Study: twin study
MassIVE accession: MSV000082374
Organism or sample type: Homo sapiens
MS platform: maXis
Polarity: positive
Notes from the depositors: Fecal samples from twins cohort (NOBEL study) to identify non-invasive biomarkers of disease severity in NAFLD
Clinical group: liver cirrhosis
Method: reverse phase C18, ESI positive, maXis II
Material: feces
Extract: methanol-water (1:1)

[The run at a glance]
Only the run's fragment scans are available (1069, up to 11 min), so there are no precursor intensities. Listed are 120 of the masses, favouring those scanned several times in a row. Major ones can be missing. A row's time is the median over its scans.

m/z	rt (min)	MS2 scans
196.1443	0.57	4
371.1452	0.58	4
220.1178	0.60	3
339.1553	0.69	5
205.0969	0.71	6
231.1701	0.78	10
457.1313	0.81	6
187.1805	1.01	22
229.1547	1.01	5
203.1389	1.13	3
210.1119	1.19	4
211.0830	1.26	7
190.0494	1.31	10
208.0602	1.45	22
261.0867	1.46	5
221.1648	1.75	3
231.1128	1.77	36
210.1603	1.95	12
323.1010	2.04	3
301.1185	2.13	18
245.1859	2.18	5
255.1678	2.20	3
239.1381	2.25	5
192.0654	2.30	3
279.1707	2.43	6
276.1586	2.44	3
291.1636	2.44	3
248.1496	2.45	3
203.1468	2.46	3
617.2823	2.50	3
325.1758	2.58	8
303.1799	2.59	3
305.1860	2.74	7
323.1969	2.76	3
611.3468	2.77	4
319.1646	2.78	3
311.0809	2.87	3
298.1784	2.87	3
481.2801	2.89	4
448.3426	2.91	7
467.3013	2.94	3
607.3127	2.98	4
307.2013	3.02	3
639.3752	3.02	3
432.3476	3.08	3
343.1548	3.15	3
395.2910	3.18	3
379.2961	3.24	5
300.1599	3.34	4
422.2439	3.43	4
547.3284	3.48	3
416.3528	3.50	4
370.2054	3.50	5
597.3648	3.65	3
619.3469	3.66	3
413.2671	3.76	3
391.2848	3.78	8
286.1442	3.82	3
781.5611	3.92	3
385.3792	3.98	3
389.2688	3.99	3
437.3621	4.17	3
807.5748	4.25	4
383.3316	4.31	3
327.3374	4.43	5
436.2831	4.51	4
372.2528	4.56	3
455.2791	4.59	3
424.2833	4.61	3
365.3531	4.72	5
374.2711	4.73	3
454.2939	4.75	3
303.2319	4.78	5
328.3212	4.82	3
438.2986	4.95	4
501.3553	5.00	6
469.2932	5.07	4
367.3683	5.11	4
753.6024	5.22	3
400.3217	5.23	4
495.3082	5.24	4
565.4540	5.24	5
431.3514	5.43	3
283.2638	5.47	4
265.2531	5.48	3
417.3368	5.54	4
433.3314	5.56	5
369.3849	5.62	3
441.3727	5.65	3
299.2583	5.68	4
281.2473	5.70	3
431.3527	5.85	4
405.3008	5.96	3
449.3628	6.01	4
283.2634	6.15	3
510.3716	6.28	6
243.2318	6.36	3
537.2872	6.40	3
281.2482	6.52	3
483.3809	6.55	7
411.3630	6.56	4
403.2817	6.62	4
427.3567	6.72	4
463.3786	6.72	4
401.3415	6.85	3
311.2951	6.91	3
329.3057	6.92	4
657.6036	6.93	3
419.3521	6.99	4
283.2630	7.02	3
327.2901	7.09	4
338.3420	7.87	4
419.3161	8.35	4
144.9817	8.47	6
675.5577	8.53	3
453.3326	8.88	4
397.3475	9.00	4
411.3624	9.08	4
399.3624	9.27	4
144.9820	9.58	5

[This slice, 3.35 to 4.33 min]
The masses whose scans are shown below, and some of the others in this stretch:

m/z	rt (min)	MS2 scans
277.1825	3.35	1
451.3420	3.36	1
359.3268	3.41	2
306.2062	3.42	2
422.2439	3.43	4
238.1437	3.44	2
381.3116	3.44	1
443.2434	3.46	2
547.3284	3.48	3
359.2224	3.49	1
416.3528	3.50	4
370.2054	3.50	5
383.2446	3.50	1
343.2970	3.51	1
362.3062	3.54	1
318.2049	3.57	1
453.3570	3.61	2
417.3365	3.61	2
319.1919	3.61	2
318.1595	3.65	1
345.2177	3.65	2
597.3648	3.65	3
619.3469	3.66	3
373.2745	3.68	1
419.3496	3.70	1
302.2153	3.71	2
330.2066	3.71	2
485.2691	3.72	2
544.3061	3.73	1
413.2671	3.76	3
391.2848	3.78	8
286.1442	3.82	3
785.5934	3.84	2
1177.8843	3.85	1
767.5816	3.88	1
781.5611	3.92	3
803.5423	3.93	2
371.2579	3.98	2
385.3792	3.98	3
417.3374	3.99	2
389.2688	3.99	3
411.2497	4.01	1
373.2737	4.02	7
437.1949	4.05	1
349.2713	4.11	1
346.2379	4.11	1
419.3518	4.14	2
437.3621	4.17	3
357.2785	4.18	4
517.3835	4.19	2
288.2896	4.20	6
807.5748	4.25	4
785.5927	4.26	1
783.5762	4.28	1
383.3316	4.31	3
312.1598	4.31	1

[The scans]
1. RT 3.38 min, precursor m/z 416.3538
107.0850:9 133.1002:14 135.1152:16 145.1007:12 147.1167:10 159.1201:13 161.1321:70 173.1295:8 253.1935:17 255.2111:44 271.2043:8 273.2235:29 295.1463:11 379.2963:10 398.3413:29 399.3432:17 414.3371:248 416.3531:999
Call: [M+H]+ of C27H45NO2; best candidate, uncertain: Tomatidine, CC1CCC2(NC1)OC1CC3C4CCC5CC(O)CCC5(C)C4CCC3(C)C1C2C.

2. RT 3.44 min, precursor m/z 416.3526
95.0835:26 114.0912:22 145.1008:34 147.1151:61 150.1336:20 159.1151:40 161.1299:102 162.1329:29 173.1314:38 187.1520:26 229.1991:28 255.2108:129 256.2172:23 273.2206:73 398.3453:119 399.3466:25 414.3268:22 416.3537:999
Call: Small ions: 173.1314 C13H17+, 145.1008 C11H13+, 114.0912 C6H12NO+. Formula: undetermined. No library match.

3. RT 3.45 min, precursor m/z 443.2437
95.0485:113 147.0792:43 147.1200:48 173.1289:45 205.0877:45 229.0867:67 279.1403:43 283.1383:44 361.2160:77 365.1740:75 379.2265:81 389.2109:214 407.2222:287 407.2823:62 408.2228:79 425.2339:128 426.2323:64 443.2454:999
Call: Losses from the precursor: 2 H2O to 407.2222, 3 H2O to 389.2109, CH2O2 + H2O to 379.2265. Small ions: 95.0485 C6H7O+. Formula: undetermined. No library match.

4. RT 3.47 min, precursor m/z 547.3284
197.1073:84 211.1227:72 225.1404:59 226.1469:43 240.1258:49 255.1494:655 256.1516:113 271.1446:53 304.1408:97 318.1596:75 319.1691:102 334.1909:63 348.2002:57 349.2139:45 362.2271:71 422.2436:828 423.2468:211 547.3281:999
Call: Ion C32H43N4O4+, likely [M+H]+ of C32H42N4O4; structure open. Likely class: Tetrapyrroles and derivatives.
Peaks: 197.1073 C13H13N2+; 211.1227 C14H15N2+; 255.1494 C16H19N2O+; 304.1408 C16H20N2O4+•; 318.1596 C20H20N3O+; 319.1691 C22H23O2+; 334.1909 C21H24N3O+; 547.3281 C32H43N4O4+ (precursor)

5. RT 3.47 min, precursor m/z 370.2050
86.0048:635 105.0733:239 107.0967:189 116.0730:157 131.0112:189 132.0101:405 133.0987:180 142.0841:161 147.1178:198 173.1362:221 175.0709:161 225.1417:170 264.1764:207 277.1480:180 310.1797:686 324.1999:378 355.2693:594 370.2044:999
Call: Ion formula probably C19H32NO4S+. A better scan would help confirm this.

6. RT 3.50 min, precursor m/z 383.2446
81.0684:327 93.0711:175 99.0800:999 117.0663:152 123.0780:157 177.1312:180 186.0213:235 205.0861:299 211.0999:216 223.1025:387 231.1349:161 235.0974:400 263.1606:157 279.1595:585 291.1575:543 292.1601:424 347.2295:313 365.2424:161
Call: Small ions: 99.0800 C6H11O+. Formula: undetermined. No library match.

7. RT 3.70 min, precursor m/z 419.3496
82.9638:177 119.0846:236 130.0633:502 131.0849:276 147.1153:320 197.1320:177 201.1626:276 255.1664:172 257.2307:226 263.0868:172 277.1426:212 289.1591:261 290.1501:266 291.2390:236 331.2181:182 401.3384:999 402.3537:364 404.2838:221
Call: Losses from the precursor: H2O to 401.3384. Small ions: 131.0849 C10H11+, 119.0846 C9H11+. Formula: undetermined. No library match.

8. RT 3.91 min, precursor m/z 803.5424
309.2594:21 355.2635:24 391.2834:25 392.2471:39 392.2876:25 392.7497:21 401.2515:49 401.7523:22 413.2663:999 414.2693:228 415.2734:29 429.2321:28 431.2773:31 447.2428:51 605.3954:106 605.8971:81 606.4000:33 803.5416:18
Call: The ion is C48H76NaO8+. Likely class: Steroids and steroid derivatives.
Peaks: 401.2515 C21H37O7+; 803.5416 C48H76NaO8+ (precursor)

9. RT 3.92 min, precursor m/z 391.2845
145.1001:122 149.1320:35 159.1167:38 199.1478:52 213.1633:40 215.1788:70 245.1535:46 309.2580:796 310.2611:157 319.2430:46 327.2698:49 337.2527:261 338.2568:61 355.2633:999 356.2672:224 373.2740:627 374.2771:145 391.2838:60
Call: Neutral formula C24H38O4 ([M+H]+); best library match 12-Ketolithocholic acid, SMILES C1CC2C(CC(=O)C3(C)C(C(C)CCC(=O)O)CCC23)C2(C)CCC(O)CC12.
Peaks: 145.1001 C11H13+; 149.1320 C11H17+; 199.1478 C15H19+ (loss of C9H20O4); 213.1633 C16H21+ (loss of C8H18O4); 215.1788 C16H23+ (loss of C8H16O4); 245.1535 C16H21O2+ (loss of C8H18O2); 337.2527 C24H33O+ (loss of 3 H2O); 355.2633 C24H35O2+ (loss of 2 H2O); 373.2740 C24H37O3+ (loss of H2O); 391.2838 C24H39O4+ (precursor)

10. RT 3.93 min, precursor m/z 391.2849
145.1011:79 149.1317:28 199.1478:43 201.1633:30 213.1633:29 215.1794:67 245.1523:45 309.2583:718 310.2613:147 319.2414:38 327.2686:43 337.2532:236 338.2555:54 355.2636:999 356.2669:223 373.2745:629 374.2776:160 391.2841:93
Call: The ion is C24H39O4+.

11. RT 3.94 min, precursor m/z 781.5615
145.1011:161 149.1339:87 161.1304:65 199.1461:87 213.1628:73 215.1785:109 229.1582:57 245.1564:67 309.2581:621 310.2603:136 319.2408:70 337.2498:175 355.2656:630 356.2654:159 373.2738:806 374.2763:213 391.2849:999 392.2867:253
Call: The ion is C48H77O8+.

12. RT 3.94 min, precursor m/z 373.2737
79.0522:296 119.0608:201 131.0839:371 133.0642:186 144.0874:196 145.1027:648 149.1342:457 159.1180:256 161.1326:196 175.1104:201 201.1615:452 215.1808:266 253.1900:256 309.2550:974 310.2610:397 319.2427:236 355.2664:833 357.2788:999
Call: The ion is C24H37O3+. Some main peaks are unassigned, so the spectrum may be mixed.

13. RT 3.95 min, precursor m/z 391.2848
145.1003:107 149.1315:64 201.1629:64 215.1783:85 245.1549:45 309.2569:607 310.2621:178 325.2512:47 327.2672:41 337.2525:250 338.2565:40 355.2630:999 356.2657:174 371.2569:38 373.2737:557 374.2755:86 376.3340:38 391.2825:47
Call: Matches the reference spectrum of 12-Ketolithocholic acid. Formula C24H38O4, ion [M+H]+, structure CC(CCC(=O)O)C1CCC2C3CCC4CC(O)CCC4(C)C3CC(=O)C12C.
Peaks: 145.1003 C11H13+; 149.1315 C11H17+; 201.1629 C15H21+ (loss of C9H18O4); 215.1783 C16H23+ (loss of C8H16O4); 309.2569 C23H33+; 327.2672 C23H35O+ (loss of CH2O2 + H2O); 337.2525 C24H33O+ (loss of 3 H2O); 355.2630 C24H35O2+ (loss of 2 H2O); 373.2737 C24H37O3+ (loss of H2O); 391.2825 C24H39O4+ (precursor)

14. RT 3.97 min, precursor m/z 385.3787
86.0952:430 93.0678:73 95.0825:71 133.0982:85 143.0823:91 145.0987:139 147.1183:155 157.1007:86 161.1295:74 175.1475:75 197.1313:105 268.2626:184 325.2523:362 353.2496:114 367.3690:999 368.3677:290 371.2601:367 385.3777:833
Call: Ion C23H49N2O2+, likely [M+H]+ of C23H48N2O2; structure open.

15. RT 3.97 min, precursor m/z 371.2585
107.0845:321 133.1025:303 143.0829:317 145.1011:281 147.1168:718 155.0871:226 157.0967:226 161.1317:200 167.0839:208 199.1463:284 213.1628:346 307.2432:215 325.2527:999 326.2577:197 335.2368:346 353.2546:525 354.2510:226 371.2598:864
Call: Losses from the precursor: 2 H2O to 335.2368, CH2O2 to 325.2527. Small ions: 161.1317 C12H17+, 157.0967 C7H13N2O2+, 147.1168 C11H15+, 145.1011 C11H13+. Formula: undetermined. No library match.

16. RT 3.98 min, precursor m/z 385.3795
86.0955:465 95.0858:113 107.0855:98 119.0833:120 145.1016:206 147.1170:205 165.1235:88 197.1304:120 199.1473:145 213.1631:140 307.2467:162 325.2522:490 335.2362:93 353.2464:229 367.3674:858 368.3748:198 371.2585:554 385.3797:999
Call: Ion C23H49N2O2+, likely [M+H]+ of C23H48N2O2; structure open.
Candidates for C23H48N2O2 [M+H]+, with the chance of each: 0.07 CCCCCCC(O)CCCCCCCCCCC(=O)NCCCCCN (in silico); 0.04 CCCCCCCCCCCCCCCC(O)CC(=O)NCCCCCN (in silico); 0.89 something else
Peaks: 86.0955 C5H12N+; 95.0858 C7H11+; 107.0855 C8H11+; 145.1016 C11H13+; 147.1170 C11H15+; 367.3674 C23H47N2O+ (loss of H2O); 385.3797 C23H49N2O2+ (precursor)

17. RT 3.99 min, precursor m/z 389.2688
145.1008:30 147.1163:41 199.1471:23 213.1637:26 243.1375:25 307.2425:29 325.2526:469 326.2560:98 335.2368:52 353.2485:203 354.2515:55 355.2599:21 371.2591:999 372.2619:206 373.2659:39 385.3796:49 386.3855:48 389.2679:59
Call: The ion is C24H37O4+. A better scan would help confirm this.

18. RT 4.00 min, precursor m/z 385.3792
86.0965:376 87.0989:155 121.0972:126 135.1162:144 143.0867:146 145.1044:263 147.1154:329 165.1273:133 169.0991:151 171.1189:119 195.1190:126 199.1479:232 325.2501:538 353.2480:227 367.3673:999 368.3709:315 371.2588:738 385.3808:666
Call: Losses from the precursor: H2O to 367.3673. Small ions: 165.1273 C11H17O+, 135.1162 C10H15+, 121.0972 C4H13N2O2+, 86.0965 C5H12N+. Formula: undetermined. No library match.

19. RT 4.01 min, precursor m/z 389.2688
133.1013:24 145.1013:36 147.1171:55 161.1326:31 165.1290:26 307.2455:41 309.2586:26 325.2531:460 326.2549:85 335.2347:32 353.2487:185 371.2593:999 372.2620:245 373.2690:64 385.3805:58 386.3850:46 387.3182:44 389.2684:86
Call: The ion is C24H37O4+. A better scan would help confirm this.

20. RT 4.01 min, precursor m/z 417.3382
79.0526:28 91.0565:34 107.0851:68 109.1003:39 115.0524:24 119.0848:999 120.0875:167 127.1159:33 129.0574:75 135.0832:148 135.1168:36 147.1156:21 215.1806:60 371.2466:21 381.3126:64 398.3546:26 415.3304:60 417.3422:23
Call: The ion is C27H45O3+. Likely class: Steroids and steroid derivatives. A better scan would help confirm this.
Candidates, with the chance of each: 0.20 Calcitriol, C=C1C(=CC=C2CCCC3(C)C2CCC3C(C)CCCC(C)(C)O)CC(O)CC1O as [M+H]+; 0.16 Secalciferol, C=C1CCC(O)CC1=CC=C1CCCC2(C)C1CCC2C(C)CCC(O)C(C)(C)O as [M+H]+; 0.07 Tacalcitol, C=C1C(=CC=C2CCCC3(C)C2CCC3C(C)CCC(O)C(C)C)CC(O)CC1O as [M+H]+; 0.03 5beta-Bufol, CC(CCCC(C)(O)CO)C1CCC2C3C(O)CC4CC(O)CCC4(C)C3CC(O)C12C as [M+H-2H2O]+; 0.54 something else
Peaks: 107.0851 C8H11+; 119.0848 C9H11+; 381.3126 C27H41O+ (loss of 2 H2O)

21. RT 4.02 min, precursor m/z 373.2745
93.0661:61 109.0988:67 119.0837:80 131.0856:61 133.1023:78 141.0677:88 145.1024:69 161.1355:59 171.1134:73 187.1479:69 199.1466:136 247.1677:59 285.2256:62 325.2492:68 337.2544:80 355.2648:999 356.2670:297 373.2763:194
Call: The ion is C24H37O3+.

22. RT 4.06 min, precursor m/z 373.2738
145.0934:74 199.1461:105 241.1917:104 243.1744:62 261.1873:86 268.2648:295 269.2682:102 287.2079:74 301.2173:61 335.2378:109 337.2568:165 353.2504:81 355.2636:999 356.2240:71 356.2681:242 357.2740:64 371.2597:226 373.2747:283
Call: The ion is C24H37O3+.

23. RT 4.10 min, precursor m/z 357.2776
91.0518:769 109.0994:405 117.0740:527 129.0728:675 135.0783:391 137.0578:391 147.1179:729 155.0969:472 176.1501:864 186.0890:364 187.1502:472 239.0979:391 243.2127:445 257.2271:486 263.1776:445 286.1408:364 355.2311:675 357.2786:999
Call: Ion formula probably C24H37O2+. A better scan would help confirm this.

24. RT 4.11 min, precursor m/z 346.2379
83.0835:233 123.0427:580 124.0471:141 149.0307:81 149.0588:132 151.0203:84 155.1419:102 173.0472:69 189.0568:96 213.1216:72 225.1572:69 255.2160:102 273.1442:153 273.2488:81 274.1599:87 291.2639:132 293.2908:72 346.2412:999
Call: Formula: undetermined. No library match.

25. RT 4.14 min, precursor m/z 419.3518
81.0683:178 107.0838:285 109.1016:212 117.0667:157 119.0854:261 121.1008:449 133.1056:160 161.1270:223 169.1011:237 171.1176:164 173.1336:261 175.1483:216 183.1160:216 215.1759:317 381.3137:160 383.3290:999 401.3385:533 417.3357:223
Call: The ion is C27H47O3+.

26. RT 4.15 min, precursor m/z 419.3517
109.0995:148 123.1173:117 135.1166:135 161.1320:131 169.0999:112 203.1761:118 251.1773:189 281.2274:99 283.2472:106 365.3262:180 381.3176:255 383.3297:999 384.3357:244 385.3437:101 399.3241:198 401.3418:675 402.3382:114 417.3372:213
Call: The ion is C27H47O3+.

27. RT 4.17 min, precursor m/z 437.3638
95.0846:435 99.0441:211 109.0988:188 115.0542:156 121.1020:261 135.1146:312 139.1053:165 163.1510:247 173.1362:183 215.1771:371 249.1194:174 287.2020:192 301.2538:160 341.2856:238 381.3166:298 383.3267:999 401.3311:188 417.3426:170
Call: Small ions: 115.0542 C9H7+, 99.0441 C5H7O2+. Formula: undetermined. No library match.

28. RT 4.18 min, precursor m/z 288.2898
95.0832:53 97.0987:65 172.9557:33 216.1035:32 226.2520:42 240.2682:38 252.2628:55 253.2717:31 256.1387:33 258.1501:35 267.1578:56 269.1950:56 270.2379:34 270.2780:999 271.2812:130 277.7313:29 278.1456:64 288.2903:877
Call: Ion C17H38NO2+, likely [M+H]+ of C17H37NO2; structure open.
Peaks: 226.2520 C15H32N+ (loss of C2H6O2); 270.2780 C17H36NO+ (loss of H2O); 288.2903 C17H38NO2+ (precursor)

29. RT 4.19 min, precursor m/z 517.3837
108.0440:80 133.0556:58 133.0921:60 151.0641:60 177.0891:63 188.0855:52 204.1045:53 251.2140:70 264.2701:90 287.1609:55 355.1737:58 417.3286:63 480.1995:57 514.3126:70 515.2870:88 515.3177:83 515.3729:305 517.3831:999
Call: Small ions: 108.0440 C6H6NO+. Formula: undetermined. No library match.

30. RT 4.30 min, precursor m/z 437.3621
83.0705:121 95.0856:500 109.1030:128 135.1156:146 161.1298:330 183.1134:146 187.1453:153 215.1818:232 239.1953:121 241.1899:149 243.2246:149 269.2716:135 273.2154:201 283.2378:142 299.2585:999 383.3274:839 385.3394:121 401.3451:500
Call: Ion formula probably C27H49O4+.

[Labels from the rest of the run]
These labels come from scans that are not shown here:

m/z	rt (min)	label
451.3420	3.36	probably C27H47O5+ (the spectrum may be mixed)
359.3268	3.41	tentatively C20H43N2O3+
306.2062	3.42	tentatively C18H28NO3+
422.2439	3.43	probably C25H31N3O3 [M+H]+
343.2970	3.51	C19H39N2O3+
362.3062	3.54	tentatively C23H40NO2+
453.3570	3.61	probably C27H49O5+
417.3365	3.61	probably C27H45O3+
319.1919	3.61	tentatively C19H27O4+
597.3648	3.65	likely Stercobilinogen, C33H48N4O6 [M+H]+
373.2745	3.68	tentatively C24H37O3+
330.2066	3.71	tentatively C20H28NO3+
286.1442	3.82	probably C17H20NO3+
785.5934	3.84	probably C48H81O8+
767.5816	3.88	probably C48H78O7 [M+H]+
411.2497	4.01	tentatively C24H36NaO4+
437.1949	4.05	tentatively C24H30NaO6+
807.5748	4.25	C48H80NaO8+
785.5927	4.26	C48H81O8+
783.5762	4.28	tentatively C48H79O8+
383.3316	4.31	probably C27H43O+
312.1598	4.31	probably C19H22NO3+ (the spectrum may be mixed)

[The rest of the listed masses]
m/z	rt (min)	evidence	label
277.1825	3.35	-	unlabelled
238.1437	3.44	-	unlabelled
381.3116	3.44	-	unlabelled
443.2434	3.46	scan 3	unlabelled
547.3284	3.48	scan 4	probably C32H42N4O4 [M+H]+
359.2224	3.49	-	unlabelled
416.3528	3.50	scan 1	tentatively Tomatidine, C27H45NO2 [M+H]+
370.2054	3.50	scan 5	tentatively C19H32NO4S+
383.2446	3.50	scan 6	unlabelled
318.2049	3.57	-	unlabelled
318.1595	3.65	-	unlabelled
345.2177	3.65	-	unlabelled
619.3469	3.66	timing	probably [M+Na]+ of the molecule that gives 597.3648 (likely Stercobilinogen)
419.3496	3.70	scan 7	unlabelled
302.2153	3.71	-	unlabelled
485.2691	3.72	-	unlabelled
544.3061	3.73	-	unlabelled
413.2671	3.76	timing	probably [M+Na]+ of the molecule that gives 391.2848 (putatively 12-Ketolithocholic acid)
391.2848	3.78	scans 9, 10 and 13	putatively 12-Ketolithocholic acid, C24H38O4 [M+H]+
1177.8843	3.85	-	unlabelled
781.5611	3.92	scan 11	probably C48H77O8+
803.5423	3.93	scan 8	C48H76NaO8+
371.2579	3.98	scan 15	unlabelled
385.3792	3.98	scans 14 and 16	probably C23H48N2O2 [M+H]+
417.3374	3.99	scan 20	probably C27H45O3+
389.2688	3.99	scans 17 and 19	probably C24H37O4+
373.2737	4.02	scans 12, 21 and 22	probably C24H37O3+ (the spectrum may be mixed)
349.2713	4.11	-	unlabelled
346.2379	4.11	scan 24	unlabelled
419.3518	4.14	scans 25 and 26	probably C27H47O3+
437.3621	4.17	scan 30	tentatively C27H49O4+
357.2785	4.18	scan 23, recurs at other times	tentatively C24H37O2+ (perhaps background, or a peak's tail)
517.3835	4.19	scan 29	unlabelled
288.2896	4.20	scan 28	probably C17H37NO2 [M+H]+

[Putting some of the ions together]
- At 3.65 min, 2 masses probably come from one molecule, likely Stercobilinogen (C33H48N4O6): 597.3648 [M+H]+ and 619.3469 [M+Na]+.
- At 3.78 min, 2 masses probably come from one molecule, putatively 12-Ketolithocholic acid (C24H38O4): 391.2848 [M+H]+ and 413.2671 [M+Na]+.